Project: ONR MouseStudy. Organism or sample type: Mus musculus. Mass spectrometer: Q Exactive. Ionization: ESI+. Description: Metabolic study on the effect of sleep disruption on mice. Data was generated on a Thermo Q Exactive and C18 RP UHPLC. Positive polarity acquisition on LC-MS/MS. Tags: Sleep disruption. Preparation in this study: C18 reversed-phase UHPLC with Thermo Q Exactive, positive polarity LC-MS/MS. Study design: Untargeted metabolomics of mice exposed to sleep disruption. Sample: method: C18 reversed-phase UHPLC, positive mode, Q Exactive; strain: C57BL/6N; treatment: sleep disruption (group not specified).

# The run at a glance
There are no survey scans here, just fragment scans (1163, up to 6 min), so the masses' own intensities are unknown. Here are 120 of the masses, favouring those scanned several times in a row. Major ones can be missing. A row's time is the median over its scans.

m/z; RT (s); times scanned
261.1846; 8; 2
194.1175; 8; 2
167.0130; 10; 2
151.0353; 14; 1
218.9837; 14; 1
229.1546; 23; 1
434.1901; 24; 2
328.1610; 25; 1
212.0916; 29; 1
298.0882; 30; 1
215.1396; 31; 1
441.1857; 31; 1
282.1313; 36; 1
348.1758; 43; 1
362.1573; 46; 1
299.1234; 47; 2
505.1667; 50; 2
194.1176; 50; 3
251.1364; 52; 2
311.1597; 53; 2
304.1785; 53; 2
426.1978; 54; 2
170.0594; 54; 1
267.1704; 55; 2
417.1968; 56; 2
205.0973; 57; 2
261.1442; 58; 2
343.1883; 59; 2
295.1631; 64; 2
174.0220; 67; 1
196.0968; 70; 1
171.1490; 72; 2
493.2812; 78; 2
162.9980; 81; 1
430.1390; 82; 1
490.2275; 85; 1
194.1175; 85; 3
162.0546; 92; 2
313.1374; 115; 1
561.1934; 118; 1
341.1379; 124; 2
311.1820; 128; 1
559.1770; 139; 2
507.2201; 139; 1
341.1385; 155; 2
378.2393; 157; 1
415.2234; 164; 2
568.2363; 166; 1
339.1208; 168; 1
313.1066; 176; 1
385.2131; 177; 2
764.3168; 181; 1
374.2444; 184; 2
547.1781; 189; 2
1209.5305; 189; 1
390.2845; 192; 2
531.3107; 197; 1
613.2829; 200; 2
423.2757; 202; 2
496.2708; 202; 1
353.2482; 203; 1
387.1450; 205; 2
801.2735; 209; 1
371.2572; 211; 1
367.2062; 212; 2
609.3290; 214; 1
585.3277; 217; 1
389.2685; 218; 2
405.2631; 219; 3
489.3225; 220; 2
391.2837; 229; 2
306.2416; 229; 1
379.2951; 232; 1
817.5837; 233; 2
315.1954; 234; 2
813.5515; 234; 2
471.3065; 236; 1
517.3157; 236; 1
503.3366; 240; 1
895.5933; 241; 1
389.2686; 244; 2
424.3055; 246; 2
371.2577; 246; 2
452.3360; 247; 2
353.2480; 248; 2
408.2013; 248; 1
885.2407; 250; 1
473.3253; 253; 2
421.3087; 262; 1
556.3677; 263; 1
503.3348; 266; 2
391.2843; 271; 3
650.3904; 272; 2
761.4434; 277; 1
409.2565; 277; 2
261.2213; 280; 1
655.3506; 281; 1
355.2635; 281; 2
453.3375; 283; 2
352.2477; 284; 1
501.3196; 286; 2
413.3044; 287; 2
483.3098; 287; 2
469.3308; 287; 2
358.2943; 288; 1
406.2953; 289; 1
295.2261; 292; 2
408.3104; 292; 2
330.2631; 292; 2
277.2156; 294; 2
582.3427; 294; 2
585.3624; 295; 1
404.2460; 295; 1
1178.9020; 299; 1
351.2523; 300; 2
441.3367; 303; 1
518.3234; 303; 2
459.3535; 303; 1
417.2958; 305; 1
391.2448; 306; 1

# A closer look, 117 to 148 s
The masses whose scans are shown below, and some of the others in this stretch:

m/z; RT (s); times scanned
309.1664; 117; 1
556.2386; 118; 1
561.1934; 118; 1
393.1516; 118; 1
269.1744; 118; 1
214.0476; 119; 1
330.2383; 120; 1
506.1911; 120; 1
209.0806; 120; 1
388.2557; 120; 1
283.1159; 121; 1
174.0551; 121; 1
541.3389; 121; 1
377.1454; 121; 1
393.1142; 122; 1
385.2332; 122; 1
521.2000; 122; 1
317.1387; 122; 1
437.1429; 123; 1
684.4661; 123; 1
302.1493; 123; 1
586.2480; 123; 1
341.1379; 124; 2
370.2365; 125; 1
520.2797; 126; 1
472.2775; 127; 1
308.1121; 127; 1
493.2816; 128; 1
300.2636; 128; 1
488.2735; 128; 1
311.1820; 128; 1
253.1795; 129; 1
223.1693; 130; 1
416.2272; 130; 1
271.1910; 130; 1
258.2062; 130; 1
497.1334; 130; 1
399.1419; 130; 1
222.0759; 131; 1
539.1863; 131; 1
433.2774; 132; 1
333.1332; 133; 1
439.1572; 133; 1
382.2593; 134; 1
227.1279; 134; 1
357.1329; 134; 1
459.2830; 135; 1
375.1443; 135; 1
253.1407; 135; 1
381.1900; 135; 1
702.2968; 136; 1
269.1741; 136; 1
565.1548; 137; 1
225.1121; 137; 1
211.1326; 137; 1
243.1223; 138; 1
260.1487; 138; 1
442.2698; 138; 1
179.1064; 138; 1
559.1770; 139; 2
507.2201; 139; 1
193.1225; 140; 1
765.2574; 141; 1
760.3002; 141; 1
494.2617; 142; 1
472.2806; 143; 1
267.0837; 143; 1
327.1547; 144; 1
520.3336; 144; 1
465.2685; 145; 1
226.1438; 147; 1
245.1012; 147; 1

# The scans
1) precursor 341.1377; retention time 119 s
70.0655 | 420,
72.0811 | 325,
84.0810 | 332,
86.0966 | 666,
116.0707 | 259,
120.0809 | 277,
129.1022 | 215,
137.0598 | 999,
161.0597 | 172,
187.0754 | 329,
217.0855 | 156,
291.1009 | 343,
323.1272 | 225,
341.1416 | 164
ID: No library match. Formula: undetermined. Precursor loses H2O to 323.1272. By mass alone: 120.0809 C8H10N+, 116.0707 C5H10NO2+, 86.0966 C5H12N+, 84.0810 C5H10N+, 72.0811 C4H10N+, 70.0655 C4H8N+. Commonly read as 120.0809 (phenylalanine immonium), 86.0966 (leucine or isoleucine immonium), 84.0810 (lysine or pipecolate immonium), though other structures fit.

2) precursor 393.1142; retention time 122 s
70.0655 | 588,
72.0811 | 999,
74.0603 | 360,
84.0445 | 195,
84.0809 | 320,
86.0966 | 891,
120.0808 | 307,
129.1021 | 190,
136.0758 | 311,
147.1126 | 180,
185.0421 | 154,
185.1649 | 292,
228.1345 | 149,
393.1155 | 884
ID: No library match. Formula candidates: C14H21N2O11+, score 0.69; C15H25N2O6S2+, score 0.11. If right, neutral C14H20N2O11, [M+H]+. Under C14H21N2O11+: fragments: 147.1126 C6H15N2O2+, 136.0758 C8H10NO+, 129.1021 C6H13N2O+, 120.0808 C8H10N+, 86.0966 C5H12N+, 84.0809 C5H10N+, 84.0445 C4H6NO+, 74.0603 C3H8NO+, 72.0811 C4H10N+, 70.0655 C4H8N+.

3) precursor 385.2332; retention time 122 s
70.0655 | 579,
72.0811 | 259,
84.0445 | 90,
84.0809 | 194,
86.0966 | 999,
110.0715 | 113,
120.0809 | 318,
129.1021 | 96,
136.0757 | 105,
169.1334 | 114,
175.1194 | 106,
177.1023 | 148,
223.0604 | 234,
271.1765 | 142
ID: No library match. Formula candidates: C19H33N2O6+, score 0.38. By mass alone: 120.0809 C8H10N+, 86.0966 C5H12N+, 84.0809 C5H10N+, 84.0445 C4H6NO+, 72.0811 C4H10N+, 70.0655 C4H8N+. Commonly read as 120.0809 (phenylalanine immonium), 86.0966 (leucine or isoleucine immonium), 84.0809 (lysine or pipecolate immonium), though other structures fit.

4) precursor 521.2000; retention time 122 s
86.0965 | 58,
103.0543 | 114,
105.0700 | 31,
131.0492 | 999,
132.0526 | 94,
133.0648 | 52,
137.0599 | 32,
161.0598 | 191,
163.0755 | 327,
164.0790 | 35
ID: Composition C26H33O11+; not identified further. (p = 1.00).
Fragment ions:
- m/z 103.0543 C8H7+
- m/z 131.0492 C9H7O+
- m/z 133.0648 C9H9O+
- m/z 161.0598 C10H9O2+
- m/z 163.0755 C10H11O2+

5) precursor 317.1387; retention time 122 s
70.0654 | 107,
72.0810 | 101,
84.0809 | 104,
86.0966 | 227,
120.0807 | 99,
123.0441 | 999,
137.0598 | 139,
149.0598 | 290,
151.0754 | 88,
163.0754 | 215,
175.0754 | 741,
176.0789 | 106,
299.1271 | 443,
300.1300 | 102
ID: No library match. Formula candidates: C12H22N4O4P+, score 0.33. By mass alone: 123.0441 C7H7O2+, 120.0807 C8H10N+, 86.0966 C5H12N+, 84.0809 C5H10N+, 72.0810 C4H10N+, 70.0654 C4H8N+. Commonly read as 86.0966 (leucine or isoleucine immonium), though other structures fit.

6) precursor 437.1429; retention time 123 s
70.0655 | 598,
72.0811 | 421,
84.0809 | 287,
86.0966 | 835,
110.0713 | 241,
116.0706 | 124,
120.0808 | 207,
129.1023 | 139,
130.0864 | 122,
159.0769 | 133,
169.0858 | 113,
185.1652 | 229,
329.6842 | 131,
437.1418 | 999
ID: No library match. Formula candidates: C15H26N4O9P+, score 0.19. By mass alone: 130.0864 C6H12NO2+, 129.1023 C6H13N2O+, 120.0808 C8H10N+, 116.0706 C5H10NO2+, 86.0966 C5H12N+, 84.0809 C5H10N+, 72.0811 C4H10N+, 70.0655 C4H8N+. Commonly read as 120.0808 (phenylalanine immonium), 86.0966 (leucine or isoleucine immonium), 84.0809 (lysine or pipecolate immonium), though other structures fit.

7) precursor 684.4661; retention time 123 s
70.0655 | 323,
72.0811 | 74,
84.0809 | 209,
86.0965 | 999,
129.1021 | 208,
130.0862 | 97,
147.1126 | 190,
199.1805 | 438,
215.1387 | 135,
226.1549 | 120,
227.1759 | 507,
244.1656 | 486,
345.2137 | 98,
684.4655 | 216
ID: Composition C33H62N7O8+; not identified further. (p = 0.96). Likely class: Polypeptides.
Fragment ions:
- m/z 70.0655 C4H8N+
- m/z 72.0811 C4H10N+
- m/z 84.0809 C5H10N+
- m/z 86.0965 C5H12N+
- m/z 129.1021 C6H13N2O+
- m/z 130.0862 C6H12NO2+
- m/z 147.1126 C6H15N2O2+
- m/z 199.1805 C11H23N2O+
- m/z 215.1387 C10H19N2O3+
- m/z 226.1549 C11H20N3O2+
- m/z 227.1759 C12H23N2O2+
- m/z 244.1656 C11H22N3O3+
- m/z 345.2137 C15H29N4O5+
- m/z 684.4655 precursor

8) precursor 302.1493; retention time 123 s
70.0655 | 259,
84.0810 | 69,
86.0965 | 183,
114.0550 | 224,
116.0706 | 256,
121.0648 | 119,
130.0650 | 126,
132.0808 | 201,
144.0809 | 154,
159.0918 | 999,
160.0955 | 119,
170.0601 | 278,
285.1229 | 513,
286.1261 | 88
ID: trp-pro, NC(Cc1c[nH]c2ccccc12)C(=O)N1CCCC1C(=O)O or a close isomer (C16H19N3O3, [M+H]+). (p = 0.91). Likely class: Carboxylic acids and derivatives.
Fragment ions:
- m/z 70.0655 C4H8N+
- m/z 84.0810 C5H10N+
- m/z 86.0965 C5H12N+
- m/z 114.0550 C5H8NO2+
- m/z 116.0706 C5H10NO2+
- m/z 121.0648 C8H9O+
- m/z 130.0650 C9H8N+
- m/z 132.0808 C9H10N+
- m/z 144.0809 C10H10N+
- m/z 159.0918 C10H11N2+
- m/z 170.0601 C11H8NO+
- m/z 285.1229 C16H17N2O3+ loss of NH3

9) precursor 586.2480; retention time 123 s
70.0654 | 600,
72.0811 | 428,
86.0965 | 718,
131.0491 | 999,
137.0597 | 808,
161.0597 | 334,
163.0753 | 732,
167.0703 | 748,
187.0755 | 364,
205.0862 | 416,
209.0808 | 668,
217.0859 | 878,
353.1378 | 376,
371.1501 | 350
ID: Composition C27H40NO13+; not identified further. (p = 1.00).
Fragment ions:
- m/z 131.0491 C9H7O+
- m/z 137.0597 C8H9O2+
- m/z 161.0597 C10H9O2+
- m/z 163.0753 C10H11O2+
- m/z 167.0703 C9H11O3+
- m/z 187.0755 C12H11O2+
- m/z 205.0862 C12H13O3+
- m/z 209.0808 C11H13O4+
- m/z 217.0859 C13H13O3+

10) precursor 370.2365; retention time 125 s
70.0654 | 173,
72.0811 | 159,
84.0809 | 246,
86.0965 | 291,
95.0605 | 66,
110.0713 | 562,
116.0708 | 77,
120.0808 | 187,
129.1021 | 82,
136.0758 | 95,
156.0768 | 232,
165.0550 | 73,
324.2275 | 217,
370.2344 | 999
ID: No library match. Formula: undetermined. By mass alone: 136.0758 C8H10NO+, 120.0808 C8H10N+, 116.0708 C5H10NO2+, 95.0605 C5H7N2+, 86.0965 C5H12N+, 84.0809 C5H10N+, 72.0811 C4H10N+, 70.0654 C4H8N+. Commonly read as 136.0758 (tyrosine immonium), 120.0808 (phenylalanine immonium), 86.0965 (leucine or isoleucine immonium), though other structures fit.

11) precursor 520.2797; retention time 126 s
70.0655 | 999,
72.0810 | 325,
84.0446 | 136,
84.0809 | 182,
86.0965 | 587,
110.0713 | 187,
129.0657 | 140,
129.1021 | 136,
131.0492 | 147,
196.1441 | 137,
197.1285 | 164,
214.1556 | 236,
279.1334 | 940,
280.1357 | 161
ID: Composition C25H38N5O7+; not identified further. (p = 0.97).
Fragment ions:
- m/z 70.0655 C4H8N+
- m/z 72.0810 C4H10N+
- m/z 84.0446 C4H6NO+
- m/z 84.0809 C5H10N+
- m/z 86.0965 C5H12N+
- m/z 110.0713 C5H8N3+
- m/z 129.0657 C5H9N2O2+
- m/z 129.1021 C6H13N2O+
- m/z 131.0492 C9H7O+
- m/z 196.1441 C10H18N3O+
- m/z 197.1285 C10H17N2O2+
- m/z 214.1556 C10H20N3O2+
- m/z 279.1334 C14H19N2O4+

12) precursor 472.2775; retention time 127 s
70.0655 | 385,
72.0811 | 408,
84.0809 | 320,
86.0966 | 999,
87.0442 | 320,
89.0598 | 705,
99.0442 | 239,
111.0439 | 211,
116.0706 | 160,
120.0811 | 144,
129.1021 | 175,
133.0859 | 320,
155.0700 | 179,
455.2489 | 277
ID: Ion formula probably C20H42NO11+. This scan alone may not settle the call. (p = 0.59).
Fragment ions:
- m/z 87.0442 C4H7O2+
- m/z 89.0598 C4H9O2+
- m/z 99.0442 C5H7O2+
- m/z 111.0439 C6H7O2+
- m/z 133.0859 C6H13O3+
- m/z 155.0700 C8H11O3+
- m/z 455.2489 C20H39O11+ loss of NH3

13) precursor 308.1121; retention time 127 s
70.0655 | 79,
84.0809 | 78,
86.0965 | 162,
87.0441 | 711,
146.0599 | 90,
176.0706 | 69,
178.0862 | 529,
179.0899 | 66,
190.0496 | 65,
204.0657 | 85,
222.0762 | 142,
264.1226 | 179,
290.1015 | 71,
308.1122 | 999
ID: Composition C15H18NO6+; not identified further. (p = 0.98).
Fragment ions:
- m/z 70.0655 C4H8N+
- m/z 84.0809 C5H10N+
- m/z 86.0965 C5H12N+
- m/z 87.0441 C4H7O2+
- m/z 146.0599 C9H8NO+
- m/z 176.0706 C10H10NO2+
- m/z 178.0862 C10H12NO2+
- m/z 190.0496 C10H8NO3+
- m/z 204.0657 C11H10NO3+
- m/z 222.0762 C11H12NO4+ loss of C4H6O2
- m/z 264.1226 C14H18NO4+ loss of CO2
- m/z 290.1015 C15H16NO5+ loss of H2O
- m/z 308.1122 precursor

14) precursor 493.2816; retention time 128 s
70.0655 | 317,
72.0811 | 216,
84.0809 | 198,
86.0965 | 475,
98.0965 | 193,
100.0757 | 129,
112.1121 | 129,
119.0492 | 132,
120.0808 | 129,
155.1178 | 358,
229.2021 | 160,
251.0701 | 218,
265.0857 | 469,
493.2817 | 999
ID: Ion formula probably C28H37N4O4+. (p = 0.50).
Fragment ions:
- m/z 70.0655 C4H8N+
- m/z 72.0811 C4H10N+
- m/z 84.0809 C5H10N+
- m/z 86.0965 C5H12N+
- m/z 98.0965 C6H12N+
- m/z 100.0757 C5H10NO+
- m/z 112.1121 C7H14N+
- m/z 119.0492 C8H7O+
- m/z 120.0808 C8H10N+
- m/z 155.1178 C8H15N2O+
- m/z 229.2021 C11H25N4O+
- m/z 251.0701 C16H11O3+
- m/z 265.0857 C17H13O3+
- m/z 493.2817 precursor
Ranked candidates for C28H36N4O4 [M+H]+:
- 0.21 O=C1C2c3cc(ccc3OC2c2ccc(O)cc2)C2CC(O)=NCCCN1CCCCNCCCN2
- 0.79 none of these

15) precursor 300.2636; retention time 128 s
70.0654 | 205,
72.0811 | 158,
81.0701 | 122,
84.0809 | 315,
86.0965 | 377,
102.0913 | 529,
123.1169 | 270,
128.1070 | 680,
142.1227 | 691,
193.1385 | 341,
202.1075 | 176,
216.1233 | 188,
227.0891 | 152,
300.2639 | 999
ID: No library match. Formula candidates: C16H34N3O2+, score 0.76. If right, neutral C16H33N3O2, [M+H]+. Under C16H34N3O2+: assigned product ions: 142.1227 C8H16NO+, 128.1070 C7H14NO+, 123.1169 C9H15+, 102.0913 C5H12NO+, 86.0965 C5H12N+, 84.0809 C5H10N+, 81.0701 C6H9+, 72.0811 C4H10N+, 70.0654 C4H8N+.

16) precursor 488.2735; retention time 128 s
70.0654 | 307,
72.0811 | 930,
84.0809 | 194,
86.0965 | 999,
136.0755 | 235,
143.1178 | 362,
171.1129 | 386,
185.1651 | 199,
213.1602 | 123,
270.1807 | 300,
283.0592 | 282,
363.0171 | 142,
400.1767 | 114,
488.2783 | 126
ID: Likely formula C26H37N3O6 ([M+H]+, ion C26H38N3O6+). (p = 0.87). Likely class: Phenols. This scan alone may not settle the call.
Fragment ions:
- m/z 70.0654 C4H8N+
- m/z 72.0811 C4H10N+
- m/z 84.0809 C5H10N+
- m/z 86.0965 C5H12N+
- m/z 136.0755 C8H10NO+
- m/z 143.1178 C7H15N2O+
- m/z 171.1129 C8H15N2O2+
- m/z 185.1651 C10H21N2O+
- m/z 213.1602 C11H21N2O2+
- m/z 270.1807 C13H24N3O3+
- m/z 400.1767 C22H26NO6+ loss of C4H12N2
- m/z 488.2783 precursor

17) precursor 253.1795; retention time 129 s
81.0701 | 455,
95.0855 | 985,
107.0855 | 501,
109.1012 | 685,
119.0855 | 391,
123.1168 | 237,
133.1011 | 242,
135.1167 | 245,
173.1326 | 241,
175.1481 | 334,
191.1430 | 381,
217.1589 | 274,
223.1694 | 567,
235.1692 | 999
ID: Likely formula C15H24O3 ([M+H]+, ion C15H25O3+). (p = 0.88).
Fragment ions:
- m/z 81.0701 C6H9+
- m/z 95.0855 C7H11+
- m/z 107.0855 C8H11+
- m/z 109.1012 C8H13+
- m/z 119.0855 C9H11+
- m/z 123.1168 C9H15+
- m/z 133.1011 C10H13+
- m/z 135.1167 C10H15+
- m/z 173.1326 C13H17+
- m/z 175.1481 C13H19+ loss of C2H6O3
- m/z 191.1430 C13H19O+ loss of C2H6O2
- m/z 217.1589 C15H21O+ loss of 2 H2O
- m/z 223.1694 C14H23O2+ loss of CH2O
- m/z 235.1692 C15H23O2+ loss of H2O

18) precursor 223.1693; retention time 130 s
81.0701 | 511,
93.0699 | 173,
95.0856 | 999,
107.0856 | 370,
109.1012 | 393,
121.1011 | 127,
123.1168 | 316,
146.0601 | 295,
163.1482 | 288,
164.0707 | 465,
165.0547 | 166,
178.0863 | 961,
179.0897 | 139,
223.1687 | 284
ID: Composition C14H23O2+; not identified further. (p = 0.99).
Fragment ions:
- m/z 81.0701 C6H9+
- m/z 93.0699 C7H9+
- m/z 95.0856 C7H11+
- m/z 107.0856 C8H11+
- m/z 109.1012 C8H13+
- m/z 121.1011 C9H13+
- m/z 123.1168 C9H15+
- m/z 163.1482 C12H19+ loss of C2H4O2
- m/z 223.1687 precursor
Ranked candidates for C14H22O2 [M+H]+:
- 0.05 14-methyl-1-oxacyclotetradeca-3,5-dien-2-one, CC1CCCCCCCC=CC=CC(=O)O1
- 0.04 13-ethyl-1-oxacyclotrideca-6,9-dien-2-one, CCC1CCC=CCC=CCCCC(=O)O1
- 0.91 none of these

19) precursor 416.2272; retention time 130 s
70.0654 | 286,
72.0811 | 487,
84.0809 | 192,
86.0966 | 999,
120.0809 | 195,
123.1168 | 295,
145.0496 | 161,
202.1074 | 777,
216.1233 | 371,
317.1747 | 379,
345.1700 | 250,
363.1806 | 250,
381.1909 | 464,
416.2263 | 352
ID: Composition C20H34NO8+; not identified further. (p = 0.92).
Fragment ions:
- m/z 123.1168 C9H15+
- m/z 145.0496 C6H9O4+
- m/z 202.1074 C9H16NO4+
- m/z 216.1233 C10H18NO4+
- m/z 317.1747 C19H25O4+
- m/z 345.1700 C20H25O5+
- m/z 363.1806 C20H27O6+ loss of 2 H2O + NH3
- m/z 381.1909 C20H29O7+ loss of H2O + NH3
- m/z 416.2263 precursor

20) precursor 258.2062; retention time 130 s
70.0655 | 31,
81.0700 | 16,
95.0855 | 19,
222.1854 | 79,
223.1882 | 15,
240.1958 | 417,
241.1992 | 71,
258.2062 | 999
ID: Likely formula C14H27NO3 ([M+H]+, ion C14H28NO3+). (p = 0.95).
Fragment ions:
- m/z 70.0655 C4H8N+
- m/z 95.0855 C7H11+
- m/z 222.1854 C14H24NO+ loss of 2 H2O
- m/z 240.1958 C14H26NO2+ loss of H2O
- m/z 258.2062 precursor
Ranked candidates for C14H27NO3 [M+H]+:
- 0.21 CC1NC(CCCCCCCC(=O)O)CCC1O
- 0.79 none of these

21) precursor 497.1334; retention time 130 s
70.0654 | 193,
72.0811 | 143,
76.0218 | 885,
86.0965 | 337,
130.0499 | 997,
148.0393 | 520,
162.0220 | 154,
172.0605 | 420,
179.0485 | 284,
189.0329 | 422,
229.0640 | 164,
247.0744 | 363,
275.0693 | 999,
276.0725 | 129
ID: Likely formula C20H24N4O9S ([M+H]+, ion C20H25N4O9S+). (p = 0.81).
Fragment ions:
- m/z 70.0654 C4H8N+
- m/z 72.0811 C4H10N+
- m/z 76.0218 C2H6NS+
- m/z 86.0965 C5H12N+
- m/z 130.0499 C5H8NO3+
- m/z 148.0393 C8H6NO2+
- m/z 162.0220 C5H8NO3S+
- m/z 172.0605 C7H10NO4+
Ranked candidates for C20H24N4O9S [M+H]+:
- 0.17 CC(=O)NC(CCC(=O)NC(CSC(=O)c1ccccc1NC=O)C(=O)NCC(=O)O)C(=O)O (in silico)
- 0.83 none of these

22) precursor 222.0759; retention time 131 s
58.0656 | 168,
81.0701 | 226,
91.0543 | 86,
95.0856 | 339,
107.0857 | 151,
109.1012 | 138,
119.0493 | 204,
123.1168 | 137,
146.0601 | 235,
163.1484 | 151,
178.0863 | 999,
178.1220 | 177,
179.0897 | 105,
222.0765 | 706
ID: Composition C11H12NO4+; not identified further. (p = 0.91).
Fragment ions:
- m/z 58.0656 C3H8N+
- m/z 81.0701 C6H9+
- m/z 91.0543 C7H7+
- m/z 107.0857 C8H11+
- m/z 119.0493 C8H7O+
- m/z 146.0601 C9H8NO+ loss of C2H4O3
- m/z 178.0863 C10H12NO2+ loss of CO2
- m/z 222.0765 precursor

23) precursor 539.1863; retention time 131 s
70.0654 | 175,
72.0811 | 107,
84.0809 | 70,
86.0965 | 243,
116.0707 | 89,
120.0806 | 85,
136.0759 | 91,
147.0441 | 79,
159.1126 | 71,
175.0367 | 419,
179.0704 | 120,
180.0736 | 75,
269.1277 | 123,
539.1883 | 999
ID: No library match. Formula: undetermined. By mass alone: 136.0759 C8H10NO+, 120.0806 C8H10N+, 116.0707 C5H10NO2+, 86.0965 C5H12N+, 84.0809 C5H10N+, 72.0811 C4H10N+, 70.0654 C4H8N+. Commonly read as 136.0759 (tyrosine immonium), 120.0806 (phenylalanine immonium), 86.0965 (leucine or isoleucine immonium), though other structures fit.

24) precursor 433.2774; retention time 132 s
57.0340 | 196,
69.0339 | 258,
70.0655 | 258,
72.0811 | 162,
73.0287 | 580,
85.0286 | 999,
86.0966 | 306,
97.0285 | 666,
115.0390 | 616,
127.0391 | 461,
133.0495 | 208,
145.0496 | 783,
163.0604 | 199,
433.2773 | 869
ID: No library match. Formula: undetermined. By mass alone: 127.0391 C6H7O3+, 115.0390 C5H7O3+, 97.0285 C5H5O2+, 86.0966 C5H12N+, 85.0286 C4H5O2+, 73.0287 C3H5O2+, 72.0811 C4H10N+, 70.0655 C4H8N+, 69.0339 C4H5O+, 57.0340 C3H5O+. Commonly read as 86.0966 (leucine or isoleucine immonium), 70.0655 (proline immonium), though other structures fit.

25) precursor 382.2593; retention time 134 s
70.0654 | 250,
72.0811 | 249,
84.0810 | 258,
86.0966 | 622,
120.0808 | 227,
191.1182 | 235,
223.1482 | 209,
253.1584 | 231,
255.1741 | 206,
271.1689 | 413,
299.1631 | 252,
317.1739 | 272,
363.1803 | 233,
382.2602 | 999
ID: Likely formula C21H35NO5 ([M+H]+, ion C21H36NO5+). This scan alone may not settle the call. (p = 0.80).
Fragment ions:
- m/z 70.0654 C4H8N+
- m/z 72.0811 C4H10N+
- m/z 84.0810 C5H10N+
- m/z 86.0966 C5H12N+
- m/z 120.0808 C8H10N+
- m/z 253.1584 C18H21O+
- m/z 255.1741 C18H23O+
- m/z 271.1689 C18H23O2+
- m/z 382.2602 precursor

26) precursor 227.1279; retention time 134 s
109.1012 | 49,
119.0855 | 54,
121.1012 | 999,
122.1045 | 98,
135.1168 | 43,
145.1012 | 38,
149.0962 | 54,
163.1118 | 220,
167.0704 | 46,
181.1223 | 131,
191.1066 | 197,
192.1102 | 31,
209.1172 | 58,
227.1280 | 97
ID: Composition C12H19O4+; not identified further. (p = 1.00).
Fragment ions:
- m/z 109.1012 C8H13+
- m/z 119.0855 C9H11+
- m/z 121.1012 C9H13+
- m/z 135.1168 C10H15+ loss of C2H4O4
- m/z 149.0962 C10H13O+ loss of C2H6O3
- m/z 163.1118 C11H15O+ loss of CH2O2 + H2O
- m/z 167.0704 C9H11O3+ loss of C3H8O
- m/z 181.1223 C11H17O2+ loss of CH2O2
- m/z 191.1066 C12H15O2+ loss of 2 H2O
- m/z 209.1172 C12H17O3+ loss of H2O
- m/z 227.1280 precursor

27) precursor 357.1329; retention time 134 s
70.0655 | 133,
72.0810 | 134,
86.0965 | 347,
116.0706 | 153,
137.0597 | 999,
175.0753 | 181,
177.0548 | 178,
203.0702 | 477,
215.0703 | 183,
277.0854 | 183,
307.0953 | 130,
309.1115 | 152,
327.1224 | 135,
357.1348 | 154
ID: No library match. Formula: undetermined. Precursor loses CH2O to 327.1224. By mass alone: 116.0706 C5H10NO2+, 86.0965 C5H12N+, 72.0810 C4H10N+, 70.0655 C4H8N+. Commonly read as 86.0965 (leucine or isoleucine immonium), though other structures fit.

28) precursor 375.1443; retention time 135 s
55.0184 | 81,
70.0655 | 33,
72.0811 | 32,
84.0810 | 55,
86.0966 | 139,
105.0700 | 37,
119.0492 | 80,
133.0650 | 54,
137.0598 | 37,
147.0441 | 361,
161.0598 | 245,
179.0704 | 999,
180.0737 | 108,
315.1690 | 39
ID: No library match. Formula: undetermined. By mass alone: 86.0966 C5H12N+, 84.0810 C5H10N+, 55.0184 C3H3O+.

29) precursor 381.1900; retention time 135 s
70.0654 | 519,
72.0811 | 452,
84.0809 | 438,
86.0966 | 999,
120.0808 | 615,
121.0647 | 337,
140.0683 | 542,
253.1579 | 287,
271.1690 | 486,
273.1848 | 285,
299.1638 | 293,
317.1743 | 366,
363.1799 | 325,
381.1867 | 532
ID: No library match. Formula: undetermined. Precursor loses H2O to 363.1799, CH2O2 + H2O to 317.1743. By mass alone: 120.0808 C8H10N+, 86.0966 C5H12N+, 84.0809 C5H10N+, 72.0811 C4H10N+, 70.0654 C4H8N+. Commonly read as 120.0808 (phenylalanine immonium), 86.0966 (leucine or isoleucine immonium), 84.0809 (lysine or pipecolate immonium), though other structures fit.

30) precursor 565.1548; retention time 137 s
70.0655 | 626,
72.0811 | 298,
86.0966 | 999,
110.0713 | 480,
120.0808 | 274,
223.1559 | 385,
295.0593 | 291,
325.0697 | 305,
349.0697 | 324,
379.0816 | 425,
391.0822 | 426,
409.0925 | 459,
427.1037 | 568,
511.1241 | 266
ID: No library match. Formula: undetermined. Precursor loses 3 H2O to 511.1241. By mass alone: 120.0808 C8H10N+, 86.0966 C5H12N+, 72.0811 C4H10N+, 70.0655 C4H8N+. Commonly read as 120.0808 (phenylalanine immonium), 86.0966 (leucine or isoleucine immonium), 70.0655 (proline immonium), though other structures fit.

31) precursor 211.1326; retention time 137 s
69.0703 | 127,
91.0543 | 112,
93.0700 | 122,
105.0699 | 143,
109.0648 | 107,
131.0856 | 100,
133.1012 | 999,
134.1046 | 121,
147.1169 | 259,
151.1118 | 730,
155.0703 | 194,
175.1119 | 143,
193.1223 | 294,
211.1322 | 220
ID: Putatively Jasmonic acid (C12H18O3, [M+H]+): CCC=CCC1C(=O)CCC1CC(=O)O. (Fatty Acyls).
Fragment ions:
- m/z 69.0703 C5H9+ from *CC=CCC
- m/z 91.0543 C7H7+
- m/z 93.0700 C7H9+
- m/z 105.0699 C8H9+
- m/z 109.0648 C7H9O+
- m/z 131.0856 C10H11+
- m/z 133.1012 C10H13+ loss of C2H6O3
- m/z 147.1169 C11H15+ loss of CH2O2 + H2O
- m/z 151.1118 C10H15O+ from *C1CCC(=O)C1CC=CCC
- m/z 155.0703 C8H11O3+ from *CC1C(=O)CCC1CC(=O)O
- m/z 175.1119 C12H15O+ loss of 2 H2O
- m/z 193.1223 C12H17O2+ loss of H2O
- m/z 211.1322 precursor

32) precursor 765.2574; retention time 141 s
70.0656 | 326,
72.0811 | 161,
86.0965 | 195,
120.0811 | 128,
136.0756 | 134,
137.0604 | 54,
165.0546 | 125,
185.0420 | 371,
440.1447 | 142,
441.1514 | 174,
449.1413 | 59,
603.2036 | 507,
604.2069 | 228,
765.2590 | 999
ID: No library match. Formula: undetermined. Precursor loses C6H10O5 to 603.2036, C12H20O10 to 441.1514. By mass alone: 137.0604 C8H9O2+, 120.0811 C8H10N+, 86.0965 C5H12N+, 72.0811 C4H10N+, 70.0656 C4H8N+. Commonly read as 120.0811 (phenylalanine immonium), 86.0965 (leucine or isoleucine immonium), 70.0656 (proline immonium), though other structures fit.

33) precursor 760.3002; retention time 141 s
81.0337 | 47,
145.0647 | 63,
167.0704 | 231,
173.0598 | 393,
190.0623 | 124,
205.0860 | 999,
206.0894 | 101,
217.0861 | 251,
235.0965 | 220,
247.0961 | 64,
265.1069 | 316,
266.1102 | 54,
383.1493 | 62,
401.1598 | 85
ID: Putatively Eleutheroside E (C34H46O18, [M+NH4]+): COc1cc(C2OCC3C(c4cc(OC)c(OC5OC(CO)C(O)C(O)C5O)c(OC)c4)OCC23)cc(OC)c1OC1OC(CO)C(O)C(O)C1O Regioisomers cannot be ruled out by MS2. (Lignans, neolignans and related compounds / Lignan glycosides).
Fragment ions:
- m/z 81.0337 C5H5O+
- m/z 145.0647 C10H9O+
- m/z 167.0704 C9H11O3+
- m/z 173.0598 C11H9O2+
- m/z 190.0623 C11H10O3+•
- m/z 205.0860 C12H13O3+
- m/z 217.0861 C13H13O3+
- m/z 235.0965 C13H15O4+
- m/z 247.0961 C14H15O4+
- m/z 265.1069 C14H17O5+
- m/z 383.1493 C22H23O6+
- m/z 401.1598 C22H25O7+

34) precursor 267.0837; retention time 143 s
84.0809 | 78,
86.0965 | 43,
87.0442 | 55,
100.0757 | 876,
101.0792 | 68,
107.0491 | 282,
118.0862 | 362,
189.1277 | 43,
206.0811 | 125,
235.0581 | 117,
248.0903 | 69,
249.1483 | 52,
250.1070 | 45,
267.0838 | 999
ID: Ion formula probably C11H16NaO6+. This scan alone may not settle the call.

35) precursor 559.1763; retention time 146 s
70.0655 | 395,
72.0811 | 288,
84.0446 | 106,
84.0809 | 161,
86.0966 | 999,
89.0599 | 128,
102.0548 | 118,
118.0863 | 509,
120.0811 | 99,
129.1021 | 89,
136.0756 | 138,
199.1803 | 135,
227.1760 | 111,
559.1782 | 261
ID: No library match. Formula candidates: C23H31N2O14+, score 0.59. Under C23H31N2O14+: fragment formulas: 227.1760 C12H23N2O2+, 199.1803 C11H23N2O+, 136.0756 C8H10NO+, 129.1021 C6H13N2O+, 120.0811 C8H10N+, 118.0863 C5H12NO2+, 102.0548 C4H8NO2+, 89.0599 C4H9O2+, 86.0966 C5H12N+, 84.0809 C5H10N+, 84.0446 C4H6NO+, 72.0811 C4H10N+, 70.0655 C4H8N+.

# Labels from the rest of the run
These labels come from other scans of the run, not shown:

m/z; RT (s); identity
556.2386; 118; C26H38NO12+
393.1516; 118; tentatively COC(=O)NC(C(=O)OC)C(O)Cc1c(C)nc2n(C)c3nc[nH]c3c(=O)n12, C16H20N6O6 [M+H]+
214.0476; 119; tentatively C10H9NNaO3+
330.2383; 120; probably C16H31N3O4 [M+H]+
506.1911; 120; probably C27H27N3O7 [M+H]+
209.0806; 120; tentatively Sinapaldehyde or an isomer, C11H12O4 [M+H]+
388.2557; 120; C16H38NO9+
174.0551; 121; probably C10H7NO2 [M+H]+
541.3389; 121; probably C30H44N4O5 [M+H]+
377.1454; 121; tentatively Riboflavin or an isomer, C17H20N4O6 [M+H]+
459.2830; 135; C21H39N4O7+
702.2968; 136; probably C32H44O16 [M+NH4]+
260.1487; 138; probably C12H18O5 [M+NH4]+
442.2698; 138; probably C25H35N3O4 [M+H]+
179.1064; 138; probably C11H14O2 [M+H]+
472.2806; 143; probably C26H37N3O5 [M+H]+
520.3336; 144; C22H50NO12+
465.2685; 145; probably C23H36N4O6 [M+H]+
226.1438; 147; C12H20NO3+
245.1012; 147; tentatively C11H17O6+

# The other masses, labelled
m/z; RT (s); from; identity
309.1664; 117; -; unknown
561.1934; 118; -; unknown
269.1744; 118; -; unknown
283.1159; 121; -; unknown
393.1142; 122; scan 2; unknown
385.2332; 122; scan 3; unknown
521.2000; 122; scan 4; C26H33O11+
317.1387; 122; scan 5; unknown
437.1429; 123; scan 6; unknown
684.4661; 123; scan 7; C33H62N7O8+
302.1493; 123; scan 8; trp-pro or an isomer, C16H19N3O3 [M+H]+
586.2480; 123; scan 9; C27H40NO13+
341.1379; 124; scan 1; unknown
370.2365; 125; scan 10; unknown
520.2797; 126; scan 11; C25H38N5O7+
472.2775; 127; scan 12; tentatively C20H42NO11+
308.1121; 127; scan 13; C15H18NO6+
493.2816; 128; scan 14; tentatively C28H37N4O4+
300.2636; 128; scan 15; unknown
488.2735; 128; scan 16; probably C26H37N3O6 [M+H]+
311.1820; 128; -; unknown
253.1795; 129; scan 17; probably C15H24O3 [M+H]+
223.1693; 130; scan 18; C14H23O2+
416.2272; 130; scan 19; C20H34NO8+
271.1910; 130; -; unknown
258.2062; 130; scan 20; probably C14H27NO3 [M+H]+
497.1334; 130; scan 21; probably C20H24N4O9S [M+H]+
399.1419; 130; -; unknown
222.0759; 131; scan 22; C11H12NO4+
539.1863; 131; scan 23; unknown
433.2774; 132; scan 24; unknown
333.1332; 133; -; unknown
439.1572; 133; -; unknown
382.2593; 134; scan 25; probably C21H35NO5 [M+H]+
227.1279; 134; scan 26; C12H19O4+
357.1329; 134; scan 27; unknown
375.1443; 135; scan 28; unknown
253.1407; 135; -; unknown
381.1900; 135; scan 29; unknown
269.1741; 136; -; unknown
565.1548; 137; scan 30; unknown
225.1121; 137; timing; probably [M+H-H2O]+ of the molecule that gives 260.1487 (C12H18O5)
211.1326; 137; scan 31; putatively Jasmonic acid, C12H18O3 [M+H]+
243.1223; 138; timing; probably [M+H]+ of the molecule that gives 260.1487 (C12H18O5)
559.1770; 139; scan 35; unknown
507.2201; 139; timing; probably [2M+Na]+ of the molecule that gives 260.1487 (C12H18O5)
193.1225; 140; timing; probably [M+H-H2O]+ of the molecule that gives 211.1326 (putatively Jasmonic acid)
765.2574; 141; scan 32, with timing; probably [M+Na]+ of the molecule that gives 760.3002 (putatively Eleutheroside E or an isomer)
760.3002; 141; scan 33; putatively Eleutheroside E or an isomer, C34H46O18 [M+NH4]+
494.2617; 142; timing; probably [M+Na]+ of the molecule that gives 472.2806 (C26H37N3O5)
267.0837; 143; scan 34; tentatively C11H16NaO6+
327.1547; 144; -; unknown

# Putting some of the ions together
- At 137 s, 2 masses probably come from one molecule, putatively Jasmonic acid (C12H18O3): 211.1326 [M+H]+ and 193.1225 [M+H-H2O]+.
- At 138 s, 4 masses probably come from one molecule, C12H18O5: 260.1487 [M+NH4]+, 243.1223 [M+H]+, 225.1121 [M+H-H2O]+ and 507.2201 [2M+Na]+.
- At 141 s, 2 masses probably come from one molecule, putatively Eleutheroside E or an isomer (C34H46O18): 760.3002 [M+NH4]+ and 765.2574 [M+Na]+.
- At 143 s, 2 masses probably come from one molecule, C26H37N3O5: 472.2806 [M+H]+ and 494.2617 [M+Na]+.